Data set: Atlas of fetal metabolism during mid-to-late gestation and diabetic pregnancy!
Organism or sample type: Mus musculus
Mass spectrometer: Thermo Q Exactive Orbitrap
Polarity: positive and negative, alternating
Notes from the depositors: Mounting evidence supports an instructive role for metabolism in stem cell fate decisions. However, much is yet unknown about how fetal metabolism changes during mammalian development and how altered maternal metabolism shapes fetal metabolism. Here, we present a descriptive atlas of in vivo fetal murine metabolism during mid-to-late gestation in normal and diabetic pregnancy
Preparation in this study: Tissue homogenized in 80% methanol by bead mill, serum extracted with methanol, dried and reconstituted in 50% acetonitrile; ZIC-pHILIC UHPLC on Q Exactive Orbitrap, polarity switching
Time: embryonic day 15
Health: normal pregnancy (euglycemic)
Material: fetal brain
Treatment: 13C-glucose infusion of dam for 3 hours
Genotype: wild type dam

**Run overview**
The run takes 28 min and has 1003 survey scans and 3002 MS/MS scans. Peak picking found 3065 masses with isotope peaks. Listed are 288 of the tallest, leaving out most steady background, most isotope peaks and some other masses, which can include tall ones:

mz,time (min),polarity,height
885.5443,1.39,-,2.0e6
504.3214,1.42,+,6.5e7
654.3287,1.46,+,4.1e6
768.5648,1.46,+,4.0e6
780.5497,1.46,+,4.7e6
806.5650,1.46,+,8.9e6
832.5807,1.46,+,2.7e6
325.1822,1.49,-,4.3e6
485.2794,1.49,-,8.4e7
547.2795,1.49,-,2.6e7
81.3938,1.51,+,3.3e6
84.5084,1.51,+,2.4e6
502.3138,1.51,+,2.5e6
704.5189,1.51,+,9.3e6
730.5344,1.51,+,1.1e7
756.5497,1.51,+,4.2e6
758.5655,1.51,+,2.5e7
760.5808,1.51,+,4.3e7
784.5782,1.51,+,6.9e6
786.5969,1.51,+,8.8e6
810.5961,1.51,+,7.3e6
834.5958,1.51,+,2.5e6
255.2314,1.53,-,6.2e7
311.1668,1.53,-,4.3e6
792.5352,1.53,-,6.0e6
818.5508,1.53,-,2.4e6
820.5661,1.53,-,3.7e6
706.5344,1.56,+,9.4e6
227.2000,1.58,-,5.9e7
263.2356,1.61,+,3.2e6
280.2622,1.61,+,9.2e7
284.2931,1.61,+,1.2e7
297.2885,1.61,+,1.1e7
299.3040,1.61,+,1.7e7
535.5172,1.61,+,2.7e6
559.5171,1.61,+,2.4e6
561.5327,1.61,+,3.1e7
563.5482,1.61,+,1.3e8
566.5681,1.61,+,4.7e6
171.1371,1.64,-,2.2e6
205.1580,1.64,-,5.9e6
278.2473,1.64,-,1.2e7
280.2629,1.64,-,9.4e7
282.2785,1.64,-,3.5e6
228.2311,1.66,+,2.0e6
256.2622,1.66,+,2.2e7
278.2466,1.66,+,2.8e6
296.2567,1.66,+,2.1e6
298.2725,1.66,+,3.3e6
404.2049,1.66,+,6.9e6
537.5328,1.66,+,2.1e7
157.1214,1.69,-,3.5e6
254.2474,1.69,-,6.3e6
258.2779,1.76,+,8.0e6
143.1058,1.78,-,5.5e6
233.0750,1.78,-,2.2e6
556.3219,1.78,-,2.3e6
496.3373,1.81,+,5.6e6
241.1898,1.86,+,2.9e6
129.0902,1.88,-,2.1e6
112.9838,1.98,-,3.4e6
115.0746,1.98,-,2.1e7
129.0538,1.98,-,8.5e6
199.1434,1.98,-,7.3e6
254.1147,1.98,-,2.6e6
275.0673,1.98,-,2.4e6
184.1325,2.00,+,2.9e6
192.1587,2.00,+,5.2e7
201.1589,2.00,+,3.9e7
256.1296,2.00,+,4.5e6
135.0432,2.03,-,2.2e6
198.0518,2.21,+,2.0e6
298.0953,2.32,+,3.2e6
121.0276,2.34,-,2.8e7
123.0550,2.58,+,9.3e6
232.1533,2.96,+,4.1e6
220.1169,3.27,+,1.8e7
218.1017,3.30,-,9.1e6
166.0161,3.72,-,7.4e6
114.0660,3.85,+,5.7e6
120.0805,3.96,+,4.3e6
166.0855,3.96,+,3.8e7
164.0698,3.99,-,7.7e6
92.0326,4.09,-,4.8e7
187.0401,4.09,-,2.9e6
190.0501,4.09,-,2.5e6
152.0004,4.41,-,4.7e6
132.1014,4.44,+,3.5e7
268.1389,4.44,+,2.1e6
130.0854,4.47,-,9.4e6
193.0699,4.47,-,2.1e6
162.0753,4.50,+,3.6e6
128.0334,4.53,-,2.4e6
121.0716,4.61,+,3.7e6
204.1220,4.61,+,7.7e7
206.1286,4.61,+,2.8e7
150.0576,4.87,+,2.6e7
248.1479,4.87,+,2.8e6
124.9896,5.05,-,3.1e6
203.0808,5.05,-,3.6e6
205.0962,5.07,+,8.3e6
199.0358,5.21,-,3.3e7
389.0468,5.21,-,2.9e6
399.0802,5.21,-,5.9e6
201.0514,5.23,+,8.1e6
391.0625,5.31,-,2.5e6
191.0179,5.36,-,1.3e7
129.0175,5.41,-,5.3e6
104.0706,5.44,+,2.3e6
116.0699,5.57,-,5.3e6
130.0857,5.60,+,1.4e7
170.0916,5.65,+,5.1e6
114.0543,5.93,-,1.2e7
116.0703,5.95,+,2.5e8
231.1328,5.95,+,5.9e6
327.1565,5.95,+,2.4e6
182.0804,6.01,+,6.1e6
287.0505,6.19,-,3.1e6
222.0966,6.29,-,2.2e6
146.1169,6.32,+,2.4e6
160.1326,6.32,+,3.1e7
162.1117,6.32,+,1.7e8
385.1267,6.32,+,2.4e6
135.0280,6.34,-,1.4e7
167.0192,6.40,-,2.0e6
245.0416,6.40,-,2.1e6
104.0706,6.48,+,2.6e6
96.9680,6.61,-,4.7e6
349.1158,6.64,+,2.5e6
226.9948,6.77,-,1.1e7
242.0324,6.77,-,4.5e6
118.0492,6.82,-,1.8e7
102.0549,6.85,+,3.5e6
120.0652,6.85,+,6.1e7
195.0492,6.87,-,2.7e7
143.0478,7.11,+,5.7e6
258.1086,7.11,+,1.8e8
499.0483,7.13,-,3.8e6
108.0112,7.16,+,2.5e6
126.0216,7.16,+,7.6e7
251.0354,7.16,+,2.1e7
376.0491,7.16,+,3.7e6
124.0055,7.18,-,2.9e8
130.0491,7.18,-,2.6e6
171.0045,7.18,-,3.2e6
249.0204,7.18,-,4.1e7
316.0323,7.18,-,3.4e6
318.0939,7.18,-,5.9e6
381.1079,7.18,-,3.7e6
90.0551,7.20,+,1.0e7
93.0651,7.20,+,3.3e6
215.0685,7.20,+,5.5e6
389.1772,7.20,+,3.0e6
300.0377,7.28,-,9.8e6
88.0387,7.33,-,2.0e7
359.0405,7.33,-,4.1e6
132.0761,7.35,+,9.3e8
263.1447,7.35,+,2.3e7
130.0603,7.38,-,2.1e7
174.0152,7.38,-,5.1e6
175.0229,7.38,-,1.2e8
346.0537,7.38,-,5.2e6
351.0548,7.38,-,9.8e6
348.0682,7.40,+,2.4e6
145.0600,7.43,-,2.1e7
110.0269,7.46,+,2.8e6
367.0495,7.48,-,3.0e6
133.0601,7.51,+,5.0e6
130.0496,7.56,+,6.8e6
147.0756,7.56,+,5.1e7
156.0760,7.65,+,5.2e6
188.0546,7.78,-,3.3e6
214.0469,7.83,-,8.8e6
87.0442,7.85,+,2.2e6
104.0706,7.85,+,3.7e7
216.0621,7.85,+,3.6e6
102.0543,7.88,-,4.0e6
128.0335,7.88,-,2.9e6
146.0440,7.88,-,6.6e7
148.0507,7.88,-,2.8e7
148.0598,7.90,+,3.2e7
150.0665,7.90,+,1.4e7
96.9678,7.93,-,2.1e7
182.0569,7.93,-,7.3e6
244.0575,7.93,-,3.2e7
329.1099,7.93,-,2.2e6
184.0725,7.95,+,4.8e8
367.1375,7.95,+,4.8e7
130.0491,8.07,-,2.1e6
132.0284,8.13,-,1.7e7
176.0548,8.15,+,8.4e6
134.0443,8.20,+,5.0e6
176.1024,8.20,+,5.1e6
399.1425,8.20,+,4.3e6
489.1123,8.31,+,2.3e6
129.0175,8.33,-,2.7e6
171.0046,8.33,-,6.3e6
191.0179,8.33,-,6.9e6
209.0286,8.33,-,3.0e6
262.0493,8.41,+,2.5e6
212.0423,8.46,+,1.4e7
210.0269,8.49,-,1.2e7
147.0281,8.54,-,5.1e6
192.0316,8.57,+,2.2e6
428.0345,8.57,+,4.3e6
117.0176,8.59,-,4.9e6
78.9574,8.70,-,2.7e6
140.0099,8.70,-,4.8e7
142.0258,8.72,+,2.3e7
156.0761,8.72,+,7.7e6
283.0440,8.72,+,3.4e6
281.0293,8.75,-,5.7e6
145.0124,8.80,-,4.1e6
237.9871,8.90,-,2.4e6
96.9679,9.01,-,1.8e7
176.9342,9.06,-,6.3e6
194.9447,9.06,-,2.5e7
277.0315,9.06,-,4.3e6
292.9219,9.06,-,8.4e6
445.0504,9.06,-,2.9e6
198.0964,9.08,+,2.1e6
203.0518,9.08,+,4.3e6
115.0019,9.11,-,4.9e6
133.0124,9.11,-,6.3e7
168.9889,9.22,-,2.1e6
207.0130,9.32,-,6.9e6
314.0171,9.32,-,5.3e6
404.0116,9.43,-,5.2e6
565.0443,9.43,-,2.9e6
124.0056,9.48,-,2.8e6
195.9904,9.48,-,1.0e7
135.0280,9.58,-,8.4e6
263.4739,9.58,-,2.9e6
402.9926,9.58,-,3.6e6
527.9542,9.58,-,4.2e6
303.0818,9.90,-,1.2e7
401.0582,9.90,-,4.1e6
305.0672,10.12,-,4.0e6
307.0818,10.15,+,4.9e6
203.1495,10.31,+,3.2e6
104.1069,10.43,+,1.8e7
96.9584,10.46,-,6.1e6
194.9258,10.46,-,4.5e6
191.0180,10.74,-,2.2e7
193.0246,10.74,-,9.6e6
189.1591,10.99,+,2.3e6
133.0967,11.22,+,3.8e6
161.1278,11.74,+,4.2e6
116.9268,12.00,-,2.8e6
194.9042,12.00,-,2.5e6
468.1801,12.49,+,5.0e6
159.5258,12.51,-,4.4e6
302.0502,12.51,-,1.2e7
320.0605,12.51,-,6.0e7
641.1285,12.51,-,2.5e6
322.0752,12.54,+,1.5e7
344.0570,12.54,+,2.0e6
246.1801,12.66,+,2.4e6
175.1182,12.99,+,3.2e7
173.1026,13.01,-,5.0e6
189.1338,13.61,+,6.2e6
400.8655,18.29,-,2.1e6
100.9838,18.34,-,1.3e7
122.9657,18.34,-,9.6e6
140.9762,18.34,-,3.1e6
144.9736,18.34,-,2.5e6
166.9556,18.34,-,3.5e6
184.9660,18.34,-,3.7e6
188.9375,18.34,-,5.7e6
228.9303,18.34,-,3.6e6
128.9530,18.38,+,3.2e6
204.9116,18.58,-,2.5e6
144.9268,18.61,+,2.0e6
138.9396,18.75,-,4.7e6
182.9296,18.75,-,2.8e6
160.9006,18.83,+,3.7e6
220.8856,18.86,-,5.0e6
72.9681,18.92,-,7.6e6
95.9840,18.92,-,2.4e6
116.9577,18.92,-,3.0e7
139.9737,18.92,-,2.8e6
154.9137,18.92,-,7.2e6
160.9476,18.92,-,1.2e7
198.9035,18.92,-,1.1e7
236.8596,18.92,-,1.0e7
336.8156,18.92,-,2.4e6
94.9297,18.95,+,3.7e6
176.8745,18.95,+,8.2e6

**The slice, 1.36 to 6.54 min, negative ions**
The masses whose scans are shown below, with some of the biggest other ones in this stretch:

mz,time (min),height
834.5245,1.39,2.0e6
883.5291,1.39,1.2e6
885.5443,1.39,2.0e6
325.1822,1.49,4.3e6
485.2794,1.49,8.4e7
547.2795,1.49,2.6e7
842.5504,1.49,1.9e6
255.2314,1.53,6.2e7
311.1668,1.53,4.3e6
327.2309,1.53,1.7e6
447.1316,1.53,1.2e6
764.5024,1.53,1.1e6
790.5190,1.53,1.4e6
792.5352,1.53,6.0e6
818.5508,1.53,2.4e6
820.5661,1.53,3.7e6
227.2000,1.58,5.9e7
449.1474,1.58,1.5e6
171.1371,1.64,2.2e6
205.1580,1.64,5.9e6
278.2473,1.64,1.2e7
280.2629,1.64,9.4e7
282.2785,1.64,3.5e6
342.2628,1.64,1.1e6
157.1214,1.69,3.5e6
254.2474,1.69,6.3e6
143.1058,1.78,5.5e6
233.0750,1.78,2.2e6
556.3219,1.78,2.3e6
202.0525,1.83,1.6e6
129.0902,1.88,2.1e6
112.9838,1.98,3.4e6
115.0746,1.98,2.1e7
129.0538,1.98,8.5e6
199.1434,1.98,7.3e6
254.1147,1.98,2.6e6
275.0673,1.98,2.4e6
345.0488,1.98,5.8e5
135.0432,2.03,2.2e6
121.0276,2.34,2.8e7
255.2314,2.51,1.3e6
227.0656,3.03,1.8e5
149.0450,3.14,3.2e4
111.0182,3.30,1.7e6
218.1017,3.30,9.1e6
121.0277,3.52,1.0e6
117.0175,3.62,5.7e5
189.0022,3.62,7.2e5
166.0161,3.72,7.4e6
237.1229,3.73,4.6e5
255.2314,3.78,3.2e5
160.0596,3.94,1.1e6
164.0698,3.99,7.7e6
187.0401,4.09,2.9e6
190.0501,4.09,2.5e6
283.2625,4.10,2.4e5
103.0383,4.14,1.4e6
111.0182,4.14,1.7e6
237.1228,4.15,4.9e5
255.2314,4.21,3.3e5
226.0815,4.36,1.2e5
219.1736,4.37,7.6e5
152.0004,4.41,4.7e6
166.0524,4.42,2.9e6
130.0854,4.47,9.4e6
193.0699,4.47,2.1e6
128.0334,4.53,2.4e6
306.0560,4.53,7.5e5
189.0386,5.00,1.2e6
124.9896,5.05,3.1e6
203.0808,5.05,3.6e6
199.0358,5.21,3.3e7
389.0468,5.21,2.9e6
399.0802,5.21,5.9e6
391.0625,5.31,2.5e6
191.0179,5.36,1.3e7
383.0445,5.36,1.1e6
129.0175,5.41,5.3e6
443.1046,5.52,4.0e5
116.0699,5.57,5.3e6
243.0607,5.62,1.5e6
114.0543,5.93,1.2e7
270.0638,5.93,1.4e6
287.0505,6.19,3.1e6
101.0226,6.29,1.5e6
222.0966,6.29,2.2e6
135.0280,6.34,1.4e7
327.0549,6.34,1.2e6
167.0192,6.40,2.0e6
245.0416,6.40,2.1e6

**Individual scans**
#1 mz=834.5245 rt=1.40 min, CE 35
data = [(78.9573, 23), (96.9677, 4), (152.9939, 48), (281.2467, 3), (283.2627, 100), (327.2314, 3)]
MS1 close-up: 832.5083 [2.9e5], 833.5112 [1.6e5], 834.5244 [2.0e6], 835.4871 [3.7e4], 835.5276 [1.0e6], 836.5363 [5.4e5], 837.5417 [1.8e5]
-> Ion formula probably C46H77NO10P-. The call may need more than this one scan. Estimated probability 0.76.

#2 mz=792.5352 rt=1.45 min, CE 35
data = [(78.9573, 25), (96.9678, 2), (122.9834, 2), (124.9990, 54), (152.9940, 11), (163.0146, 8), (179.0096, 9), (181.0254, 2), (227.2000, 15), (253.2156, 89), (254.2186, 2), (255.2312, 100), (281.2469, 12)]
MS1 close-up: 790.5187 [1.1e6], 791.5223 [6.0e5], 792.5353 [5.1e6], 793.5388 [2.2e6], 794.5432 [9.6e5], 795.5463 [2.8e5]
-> Assigned ions: 255.2312 C16H31O2-, 253.2156 C16H29O2-. [M-H]- of C41H80NO11P; a weak lead is CCCCCCCCCCCCCCCC(=O)OCC(COP(=O)(O)OCCNC(=O)OCCOC)OC(=O)CCCCCCCCCCCCCCC or something close to it. Estimated probability 0.51.

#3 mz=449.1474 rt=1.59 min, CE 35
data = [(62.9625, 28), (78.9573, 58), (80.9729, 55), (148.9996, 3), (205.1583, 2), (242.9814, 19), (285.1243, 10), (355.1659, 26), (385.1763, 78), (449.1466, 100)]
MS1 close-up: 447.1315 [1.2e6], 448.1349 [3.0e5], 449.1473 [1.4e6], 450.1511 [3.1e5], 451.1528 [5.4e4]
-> Fragment formulas: 355.1659 C18H28O5P-, 285.1243 C14H22O4P-, 242.9814 C5H9O7P2-. C19H31O8P2-; most likely C19H32O8P2 as [M-H]-. No structure assigned.

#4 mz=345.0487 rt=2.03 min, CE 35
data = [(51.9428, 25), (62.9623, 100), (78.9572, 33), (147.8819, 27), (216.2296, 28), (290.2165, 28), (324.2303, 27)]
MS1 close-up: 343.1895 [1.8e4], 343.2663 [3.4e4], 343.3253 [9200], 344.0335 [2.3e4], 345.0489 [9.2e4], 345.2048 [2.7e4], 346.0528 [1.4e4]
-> Reads as inorganic or metal-containing ion. Estimated probability 0.65.

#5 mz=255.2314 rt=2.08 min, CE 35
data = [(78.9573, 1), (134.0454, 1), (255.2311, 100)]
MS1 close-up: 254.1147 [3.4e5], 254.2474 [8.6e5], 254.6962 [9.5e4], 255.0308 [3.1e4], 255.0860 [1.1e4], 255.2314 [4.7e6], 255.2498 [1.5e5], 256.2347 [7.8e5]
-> C16H31O2-; most likely C16H32O2 as [M-H]-. No structure assigned.

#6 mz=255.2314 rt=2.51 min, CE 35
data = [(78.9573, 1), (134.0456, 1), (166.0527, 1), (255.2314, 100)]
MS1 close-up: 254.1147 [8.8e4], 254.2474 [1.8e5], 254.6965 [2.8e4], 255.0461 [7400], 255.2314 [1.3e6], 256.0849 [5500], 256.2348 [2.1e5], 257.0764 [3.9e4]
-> Ion formula probably C16H31O2-.

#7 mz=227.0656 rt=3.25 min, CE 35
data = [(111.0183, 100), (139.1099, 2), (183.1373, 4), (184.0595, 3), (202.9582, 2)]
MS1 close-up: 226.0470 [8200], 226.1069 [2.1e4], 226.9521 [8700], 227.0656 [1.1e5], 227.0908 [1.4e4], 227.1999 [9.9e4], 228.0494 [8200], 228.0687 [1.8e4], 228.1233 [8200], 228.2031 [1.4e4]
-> Ion formula probably C9H11N2O5-. A better scan would help confirm this. The spectrum may be mixed.

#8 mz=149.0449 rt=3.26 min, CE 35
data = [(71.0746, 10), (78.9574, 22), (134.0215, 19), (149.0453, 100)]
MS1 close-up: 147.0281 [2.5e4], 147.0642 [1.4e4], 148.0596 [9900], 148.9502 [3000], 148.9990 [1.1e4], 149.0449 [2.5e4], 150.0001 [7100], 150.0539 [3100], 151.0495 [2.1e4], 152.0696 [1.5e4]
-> Ion formula probably C5H9O5-.

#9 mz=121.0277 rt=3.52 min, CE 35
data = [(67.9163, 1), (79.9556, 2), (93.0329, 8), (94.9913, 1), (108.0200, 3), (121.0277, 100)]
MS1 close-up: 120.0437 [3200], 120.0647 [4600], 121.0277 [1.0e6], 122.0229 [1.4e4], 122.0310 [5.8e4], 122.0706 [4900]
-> Mass differences fit CO to 93.0329. Fragments with one fitting formula: 108.0200 C4H2N3O-. No formula scored well. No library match.

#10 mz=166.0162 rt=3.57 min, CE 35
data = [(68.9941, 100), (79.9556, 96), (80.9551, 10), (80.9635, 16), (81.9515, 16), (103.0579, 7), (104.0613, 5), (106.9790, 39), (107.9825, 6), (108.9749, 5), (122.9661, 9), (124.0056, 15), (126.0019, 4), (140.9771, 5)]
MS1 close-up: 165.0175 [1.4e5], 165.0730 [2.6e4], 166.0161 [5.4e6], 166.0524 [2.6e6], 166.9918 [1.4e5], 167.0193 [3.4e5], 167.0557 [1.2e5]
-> Reads as inorganic or metal-containing ion. Estimated probability 0.80.

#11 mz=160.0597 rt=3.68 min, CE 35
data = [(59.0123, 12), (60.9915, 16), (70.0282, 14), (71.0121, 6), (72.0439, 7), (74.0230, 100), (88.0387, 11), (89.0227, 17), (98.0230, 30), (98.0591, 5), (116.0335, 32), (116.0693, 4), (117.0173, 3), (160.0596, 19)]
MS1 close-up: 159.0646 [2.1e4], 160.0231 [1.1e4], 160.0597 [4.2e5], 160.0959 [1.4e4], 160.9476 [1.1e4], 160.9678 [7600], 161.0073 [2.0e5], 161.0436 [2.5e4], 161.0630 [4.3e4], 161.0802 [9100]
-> [M-H]- of C6H11NO4, probably N-acetyl-threonine, CC(=O)NC(C(=O)O)C(C)O. Some main peaks are unassigned, so the spectrum may be mixed.

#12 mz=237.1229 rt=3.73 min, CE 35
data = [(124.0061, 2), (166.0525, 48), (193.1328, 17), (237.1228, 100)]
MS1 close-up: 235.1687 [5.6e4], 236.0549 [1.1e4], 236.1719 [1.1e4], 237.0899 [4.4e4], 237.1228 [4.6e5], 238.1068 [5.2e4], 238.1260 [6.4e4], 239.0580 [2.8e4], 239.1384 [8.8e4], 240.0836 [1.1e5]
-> Ion formula probably C12H17N2O3-. A better scan would help confirm this.

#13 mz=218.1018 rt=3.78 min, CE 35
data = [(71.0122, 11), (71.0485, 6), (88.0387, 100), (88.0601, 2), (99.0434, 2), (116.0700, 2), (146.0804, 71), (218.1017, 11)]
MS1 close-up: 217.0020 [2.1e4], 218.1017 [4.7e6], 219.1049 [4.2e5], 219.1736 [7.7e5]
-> Best structure, with high confidence: pantothenic acid, CC(C)(CO)C(O)C(=O)NCCC(=O)O (C9H17NO5, [M-H]-).

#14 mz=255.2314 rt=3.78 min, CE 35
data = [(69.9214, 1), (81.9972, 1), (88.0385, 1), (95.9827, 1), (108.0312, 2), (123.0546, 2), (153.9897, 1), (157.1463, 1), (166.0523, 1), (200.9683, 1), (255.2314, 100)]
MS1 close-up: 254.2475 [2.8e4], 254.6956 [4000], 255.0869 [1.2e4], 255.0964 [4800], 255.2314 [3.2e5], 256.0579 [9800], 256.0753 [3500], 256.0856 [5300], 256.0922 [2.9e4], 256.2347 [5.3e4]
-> Ion formula probably C16H31O2-.

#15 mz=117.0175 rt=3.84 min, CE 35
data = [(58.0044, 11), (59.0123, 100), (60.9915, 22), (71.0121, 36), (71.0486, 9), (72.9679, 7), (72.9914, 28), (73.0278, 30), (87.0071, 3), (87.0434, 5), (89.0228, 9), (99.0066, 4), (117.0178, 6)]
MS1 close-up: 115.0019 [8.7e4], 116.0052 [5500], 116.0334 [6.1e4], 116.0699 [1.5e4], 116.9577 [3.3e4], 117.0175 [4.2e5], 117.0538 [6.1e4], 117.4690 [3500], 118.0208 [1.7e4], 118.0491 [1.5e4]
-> Mass differences fit CO2 to 73.0278, CH2O2 to 71.0121. No formula scored well. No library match.

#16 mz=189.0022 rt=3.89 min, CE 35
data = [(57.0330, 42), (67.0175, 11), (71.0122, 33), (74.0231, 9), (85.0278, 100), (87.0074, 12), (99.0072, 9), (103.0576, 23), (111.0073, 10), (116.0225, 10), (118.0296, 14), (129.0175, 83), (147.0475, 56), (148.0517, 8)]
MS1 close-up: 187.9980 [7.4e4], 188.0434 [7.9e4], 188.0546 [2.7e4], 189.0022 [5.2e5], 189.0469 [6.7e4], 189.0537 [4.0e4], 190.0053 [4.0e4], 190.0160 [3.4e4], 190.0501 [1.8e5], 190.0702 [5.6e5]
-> Ion formula probably C6H5O7-. A better scan would help confirm this. Some main peaks are unassigned, so the spectrum may be mixed.

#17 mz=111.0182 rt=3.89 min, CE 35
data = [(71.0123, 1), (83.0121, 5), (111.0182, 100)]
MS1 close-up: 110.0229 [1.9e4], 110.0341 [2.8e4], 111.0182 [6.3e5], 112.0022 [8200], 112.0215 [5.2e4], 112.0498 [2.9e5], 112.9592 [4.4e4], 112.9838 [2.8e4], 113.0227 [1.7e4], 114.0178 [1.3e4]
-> Reads as inorganic or metal-containing ion. A better scan would help confirm this. Estimated probability 0.78.

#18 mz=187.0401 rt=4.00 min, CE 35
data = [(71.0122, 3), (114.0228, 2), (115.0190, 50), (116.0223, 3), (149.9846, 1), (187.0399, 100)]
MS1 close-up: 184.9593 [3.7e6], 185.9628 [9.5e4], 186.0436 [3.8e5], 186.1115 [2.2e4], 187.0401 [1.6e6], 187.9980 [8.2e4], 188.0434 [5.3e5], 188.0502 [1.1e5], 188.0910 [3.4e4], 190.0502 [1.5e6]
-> No formula scored well. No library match.

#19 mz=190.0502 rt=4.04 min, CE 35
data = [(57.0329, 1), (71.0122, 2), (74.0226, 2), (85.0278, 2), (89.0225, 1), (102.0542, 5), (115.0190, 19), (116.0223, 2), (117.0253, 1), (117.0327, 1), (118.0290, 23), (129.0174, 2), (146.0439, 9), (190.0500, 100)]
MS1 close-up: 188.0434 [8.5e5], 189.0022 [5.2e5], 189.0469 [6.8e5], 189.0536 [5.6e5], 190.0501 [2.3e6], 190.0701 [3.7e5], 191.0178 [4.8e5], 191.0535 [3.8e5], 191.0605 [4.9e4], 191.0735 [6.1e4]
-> Mass differences fit C2H5NO2 to 115.0190. C10H8NO3-; most likely C10H9NO3 as [M-H]-. No structure assigned. Estimated probability 0.73.

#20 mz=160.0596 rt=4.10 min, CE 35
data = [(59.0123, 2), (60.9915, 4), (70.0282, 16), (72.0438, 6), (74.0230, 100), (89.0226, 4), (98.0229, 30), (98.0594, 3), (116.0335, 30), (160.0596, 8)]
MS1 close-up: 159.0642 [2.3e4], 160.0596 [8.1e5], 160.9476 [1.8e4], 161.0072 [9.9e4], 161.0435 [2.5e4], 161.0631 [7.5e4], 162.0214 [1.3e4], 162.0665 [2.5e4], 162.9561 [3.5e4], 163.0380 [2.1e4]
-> [M-H]- of C6H11NO4, probably N-acetyl-threonine, CC(=O)NC(C(=O)O)C(C)O. Some main peaks are unassigned, so the spectrum may be mixed.

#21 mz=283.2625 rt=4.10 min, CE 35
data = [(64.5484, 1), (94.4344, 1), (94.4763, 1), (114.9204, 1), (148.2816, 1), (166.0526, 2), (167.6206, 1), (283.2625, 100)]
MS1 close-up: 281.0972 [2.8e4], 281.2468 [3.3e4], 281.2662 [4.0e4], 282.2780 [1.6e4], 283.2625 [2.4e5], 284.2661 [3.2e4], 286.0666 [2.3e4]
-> Ion formula C18H35O2-; adduct and structure open. A better scan would help confirm this.

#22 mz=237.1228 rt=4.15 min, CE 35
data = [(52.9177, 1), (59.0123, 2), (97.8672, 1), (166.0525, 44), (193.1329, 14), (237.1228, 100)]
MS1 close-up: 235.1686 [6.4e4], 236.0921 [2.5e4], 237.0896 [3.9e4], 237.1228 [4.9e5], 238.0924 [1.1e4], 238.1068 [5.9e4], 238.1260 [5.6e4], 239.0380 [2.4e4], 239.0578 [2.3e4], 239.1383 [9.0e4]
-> Mass differences fit CO2 to 193.1329. Ion formula probably C12H17N2O3-. A better scan would help confirm this.

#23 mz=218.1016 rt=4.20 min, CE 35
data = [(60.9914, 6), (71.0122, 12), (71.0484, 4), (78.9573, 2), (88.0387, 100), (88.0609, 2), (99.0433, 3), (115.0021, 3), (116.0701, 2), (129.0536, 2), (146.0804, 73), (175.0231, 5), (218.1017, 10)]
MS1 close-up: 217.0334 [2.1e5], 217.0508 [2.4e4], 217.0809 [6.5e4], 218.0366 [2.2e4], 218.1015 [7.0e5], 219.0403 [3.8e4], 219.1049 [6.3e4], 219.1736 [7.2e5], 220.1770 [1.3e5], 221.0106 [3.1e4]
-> Ion formula C9H16NO5-; adduct and structure open.

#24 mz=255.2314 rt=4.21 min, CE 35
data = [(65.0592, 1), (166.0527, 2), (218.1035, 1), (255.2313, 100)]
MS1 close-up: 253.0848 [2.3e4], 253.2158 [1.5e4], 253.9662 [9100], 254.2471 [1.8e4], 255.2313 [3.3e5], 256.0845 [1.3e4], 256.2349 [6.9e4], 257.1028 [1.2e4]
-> Ion formula probably C16H31O2-.

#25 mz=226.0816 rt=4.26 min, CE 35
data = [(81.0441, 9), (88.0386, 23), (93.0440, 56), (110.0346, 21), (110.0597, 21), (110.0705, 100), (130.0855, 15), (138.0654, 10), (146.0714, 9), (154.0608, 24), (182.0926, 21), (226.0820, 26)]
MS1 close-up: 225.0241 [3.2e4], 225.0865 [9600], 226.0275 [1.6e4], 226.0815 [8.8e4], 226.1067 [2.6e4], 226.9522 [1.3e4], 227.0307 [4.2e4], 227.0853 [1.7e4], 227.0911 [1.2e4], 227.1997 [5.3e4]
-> Mass differences fit CO2 to 182.0926. Assigned ions: 182.0926 C8H12N3O2-, 146.0714 C8H8N3-. C9H12N3O4-; most likely C9H13N3O4 as [M-H]-. No structure assigned.

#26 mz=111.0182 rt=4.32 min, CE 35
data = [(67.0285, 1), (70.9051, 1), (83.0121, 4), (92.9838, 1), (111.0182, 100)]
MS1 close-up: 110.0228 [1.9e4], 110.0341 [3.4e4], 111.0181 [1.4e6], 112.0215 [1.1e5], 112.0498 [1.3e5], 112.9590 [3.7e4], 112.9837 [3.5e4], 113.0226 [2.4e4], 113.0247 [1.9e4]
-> Reads as inorganic or metal-containing ion. A better scan would help confirm this. Estimated probability 0.76.

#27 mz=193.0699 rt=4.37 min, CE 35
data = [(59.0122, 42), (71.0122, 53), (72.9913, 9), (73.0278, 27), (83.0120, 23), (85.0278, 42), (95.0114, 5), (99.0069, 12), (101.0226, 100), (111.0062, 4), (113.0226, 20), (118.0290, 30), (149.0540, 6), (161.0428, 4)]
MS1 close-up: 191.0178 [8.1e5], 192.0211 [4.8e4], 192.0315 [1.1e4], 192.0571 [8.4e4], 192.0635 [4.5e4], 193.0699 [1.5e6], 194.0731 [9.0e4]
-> Ion formula probably C7H13O6-. The call may need more than this one scan. Some main peaks are unassigned, so the spectrum may be mixed.

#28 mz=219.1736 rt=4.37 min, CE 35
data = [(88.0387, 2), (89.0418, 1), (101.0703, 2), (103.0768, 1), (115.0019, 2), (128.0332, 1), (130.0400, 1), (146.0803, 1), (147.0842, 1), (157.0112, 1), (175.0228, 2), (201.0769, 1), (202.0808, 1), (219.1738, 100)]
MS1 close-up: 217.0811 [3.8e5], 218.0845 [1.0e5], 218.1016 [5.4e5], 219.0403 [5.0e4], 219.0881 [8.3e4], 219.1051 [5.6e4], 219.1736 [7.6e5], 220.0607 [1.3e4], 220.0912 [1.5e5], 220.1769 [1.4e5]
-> Ion formula probably C15H23O-. A better scan would help confirm this.

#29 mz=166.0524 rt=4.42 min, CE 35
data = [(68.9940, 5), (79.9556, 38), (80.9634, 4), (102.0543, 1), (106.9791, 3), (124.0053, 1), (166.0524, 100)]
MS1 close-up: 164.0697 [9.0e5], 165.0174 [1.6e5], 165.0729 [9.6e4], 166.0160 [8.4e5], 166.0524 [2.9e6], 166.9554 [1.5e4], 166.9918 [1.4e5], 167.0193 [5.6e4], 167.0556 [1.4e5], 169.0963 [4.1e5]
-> Reads as inorganic or metal-containing ion. A better scan would help confirm this. Estimated probability 0.78.

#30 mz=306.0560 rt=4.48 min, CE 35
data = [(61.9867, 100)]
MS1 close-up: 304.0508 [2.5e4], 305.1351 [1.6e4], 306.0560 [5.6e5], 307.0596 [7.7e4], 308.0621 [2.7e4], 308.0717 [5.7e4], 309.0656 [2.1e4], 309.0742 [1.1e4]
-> Reads as inorganic or metal-containing ion. A better scan would help confirm this. Estimated probability 0.78.

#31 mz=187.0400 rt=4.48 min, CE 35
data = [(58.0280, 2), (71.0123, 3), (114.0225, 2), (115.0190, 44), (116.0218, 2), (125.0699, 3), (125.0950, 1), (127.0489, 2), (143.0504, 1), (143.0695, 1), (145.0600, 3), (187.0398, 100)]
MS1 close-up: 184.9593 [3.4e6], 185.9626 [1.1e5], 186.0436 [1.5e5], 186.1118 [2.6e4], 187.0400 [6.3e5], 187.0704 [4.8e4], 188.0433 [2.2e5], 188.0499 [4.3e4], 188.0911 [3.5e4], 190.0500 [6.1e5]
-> No formula scored well. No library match.

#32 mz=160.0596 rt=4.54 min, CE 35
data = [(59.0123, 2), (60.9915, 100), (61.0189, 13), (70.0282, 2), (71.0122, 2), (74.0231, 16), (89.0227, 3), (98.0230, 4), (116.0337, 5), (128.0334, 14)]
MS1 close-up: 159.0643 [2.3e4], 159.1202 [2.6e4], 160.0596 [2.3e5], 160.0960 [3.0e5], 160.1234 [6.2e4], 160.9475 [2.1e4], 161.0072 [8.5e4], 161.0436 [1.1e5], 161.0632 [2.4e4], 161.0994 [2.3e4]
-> Ion formula C6H10NO4-; adduct and structure open. A better scan would help confirm this. Some main peaks are unassigned, so the spectrum may be mixed. The spectrum may be mixed.

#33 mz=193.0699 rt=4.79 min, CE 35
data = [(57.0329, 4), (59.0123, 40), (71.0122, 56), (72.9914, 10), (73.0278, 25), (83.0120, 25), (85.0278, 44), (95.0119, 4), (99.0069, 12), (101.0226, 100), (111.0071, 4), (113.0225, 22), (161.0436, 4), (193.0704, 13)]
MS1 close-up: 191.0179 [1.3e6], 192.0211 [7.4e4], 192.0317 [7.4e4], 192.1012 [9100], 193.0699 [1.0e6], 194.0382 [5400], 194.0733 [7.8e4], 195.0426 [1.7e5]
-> Ion formula probably C7H13O6-. The call may need more than this one scan. Some main peaks are unassigned, so the spectrum may be mixed.

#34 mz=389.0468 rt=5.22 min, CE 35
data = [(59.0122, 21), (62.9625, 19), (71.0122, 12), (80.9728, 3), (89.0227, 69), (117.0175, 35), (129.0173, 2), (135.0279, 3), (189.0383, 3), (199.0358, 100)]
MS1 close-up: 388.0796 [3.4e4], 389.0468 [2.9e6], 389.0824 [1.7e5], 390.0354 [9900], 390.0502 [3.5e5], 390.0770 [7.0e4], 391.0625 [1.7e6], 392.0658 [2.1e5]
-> No formula scored well. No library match.

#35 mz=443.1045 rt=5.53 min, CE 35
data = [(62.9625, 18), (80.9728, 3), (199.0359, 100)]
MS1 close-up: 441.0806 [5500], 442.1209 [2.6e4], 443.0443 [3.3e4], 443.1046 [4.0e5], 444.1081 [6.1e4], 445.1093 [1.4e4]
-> Candidate ion formulas, none certain: C16H29O8P2S- 0.14. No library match.

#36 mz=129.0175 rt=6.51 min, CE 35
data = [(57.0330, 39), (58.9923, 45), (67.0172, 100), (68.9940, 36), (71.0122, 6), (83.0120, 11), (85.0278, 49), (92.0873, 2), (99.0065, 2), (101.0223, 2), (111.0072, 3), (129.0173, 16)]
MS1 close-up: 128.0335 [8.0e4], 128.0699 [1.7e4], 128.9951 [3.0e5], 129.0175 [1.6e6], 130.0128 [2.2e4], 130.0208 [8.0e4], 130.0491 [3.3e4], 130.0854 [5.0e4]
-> Mass differences fit CO2 to 85.0278, CH2O2 to 83.0120. No formula scored well. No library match.

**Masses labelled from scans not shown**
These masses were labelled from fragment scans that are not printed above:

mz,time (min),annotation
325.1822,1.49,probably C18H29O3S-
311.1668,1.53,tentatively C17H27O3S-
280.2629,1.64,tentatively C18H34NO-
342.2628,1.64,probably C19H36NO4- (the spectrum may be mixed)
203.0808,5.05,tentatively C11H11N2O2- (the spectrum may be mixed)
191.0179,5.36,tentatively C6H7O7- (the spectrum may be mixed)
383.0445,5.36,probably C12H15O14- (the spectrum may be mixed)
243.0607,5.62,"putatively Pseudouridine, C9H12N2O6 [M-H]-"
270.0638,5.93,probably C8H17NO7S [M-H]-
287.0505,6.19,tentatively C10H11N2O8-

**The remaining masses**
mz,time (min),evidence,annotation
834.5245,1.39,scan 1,tentatively C46H77NO10P-
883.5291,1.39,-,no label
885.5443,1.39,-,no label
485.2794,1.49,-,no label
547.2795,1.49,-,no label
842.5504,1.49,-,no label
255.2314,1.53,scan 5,probably C16H32O2 [M-H]-
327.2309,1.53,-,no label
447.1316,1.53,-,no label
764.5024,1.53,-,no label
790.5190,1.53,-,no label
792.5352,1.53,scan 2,"tentatively CCCCCCCCCCCCCCCC(=O)OCC(COP(=O)(O)OCCNC(=O)OCCOC)OC(=O)CCCCCCCCCCCCCCC or an isomer, C41H80NO11P [M-H]-"
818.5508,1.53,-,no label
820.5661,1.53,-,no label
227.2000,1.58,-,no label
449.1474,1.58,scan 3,probably C19H32O8P2 [M-H]-
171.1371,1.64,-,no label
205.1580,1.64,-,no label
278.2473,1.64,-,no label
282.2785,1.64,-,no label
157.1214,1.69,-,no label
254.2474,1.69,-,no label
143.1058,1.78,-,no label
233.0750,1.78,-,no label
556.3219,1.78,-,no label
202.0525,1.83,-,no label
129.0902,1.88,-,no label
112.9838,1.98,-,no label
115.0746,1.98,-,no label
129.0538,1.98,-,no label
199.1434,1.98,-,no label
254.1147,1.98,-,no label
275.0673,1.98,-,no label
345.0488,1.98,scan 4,probably an inorganic or metal-containing ion
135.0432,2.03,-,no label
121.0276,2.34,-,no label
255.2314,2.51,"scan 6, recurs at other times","tentatively C16H31O2- (perhaps background, or a peak's tail)"
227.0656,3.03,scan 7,tentatively C9H11N2O5- (the spectrum may be mixed)
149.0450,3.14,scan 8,tentatively C5H9O5-
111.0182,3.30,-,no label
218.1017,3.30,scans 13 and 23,"likely pantothenic acid, C9H17NO5 [M-H]-"
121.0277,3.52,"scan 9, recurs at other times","no label (perhaps background, or a peak's tail)"
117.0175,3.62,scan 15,no label
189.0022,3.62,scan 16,tentatively C6H5O7- (the spectrum may be mixed)
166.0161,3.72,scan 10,probably an inorganic or metal-containing ion
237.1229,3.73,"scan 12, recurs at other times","tentatively C12H17N2O3- (perhaps background, or a peak's tail)"
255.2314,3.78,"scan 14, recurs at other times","tentatively C16H31O2- (perhaps background, or a peak's tail)"
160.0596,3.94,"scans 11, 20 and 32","likely N-acetyl-threonine, C6H11NO4 [M-H]- (the spectrum may be mixed)"
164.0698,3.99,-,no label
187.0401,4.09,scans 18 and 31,no label
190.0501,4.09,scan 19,probably C10H9NO3 [M-H]-
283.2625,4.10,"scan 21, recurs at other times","probably C18H35O2- (perhaps background, or a peak's tail)"
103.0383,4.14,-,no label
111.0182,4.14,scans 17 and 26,probably an inorganic or metal-containing ion
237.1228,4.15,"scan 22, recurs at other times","tentatively C12H17N2O3- (perhaps background, or a peak's tail)"
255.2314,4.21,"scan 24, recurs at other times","tentatively C16H31O2- (perhaps background, or a peak's tail)"
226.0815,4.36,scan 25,probably C9H13N3O4 [M-H]-
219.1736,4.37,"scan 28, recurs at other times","tentatively C15H23O- (perhaps background, or a peak's tail)"
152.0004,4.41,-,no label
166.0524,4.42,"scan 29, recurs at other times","probably an inorganic or metal-containing ion (perhaps background, or a peak's tail)"
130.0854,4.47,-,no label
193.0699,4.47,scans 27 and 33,tentatively C7H13O6- (the spectrum may be mixed)
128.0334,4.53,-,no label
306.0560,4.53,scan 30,probably an inorganic or metal-containing ion
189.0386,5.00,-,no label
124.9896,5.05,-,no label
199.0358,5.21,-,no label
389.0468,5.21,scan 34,no label
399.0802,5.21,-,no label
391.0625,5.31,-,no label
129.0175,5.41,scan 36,no label
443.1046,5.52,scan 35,no label
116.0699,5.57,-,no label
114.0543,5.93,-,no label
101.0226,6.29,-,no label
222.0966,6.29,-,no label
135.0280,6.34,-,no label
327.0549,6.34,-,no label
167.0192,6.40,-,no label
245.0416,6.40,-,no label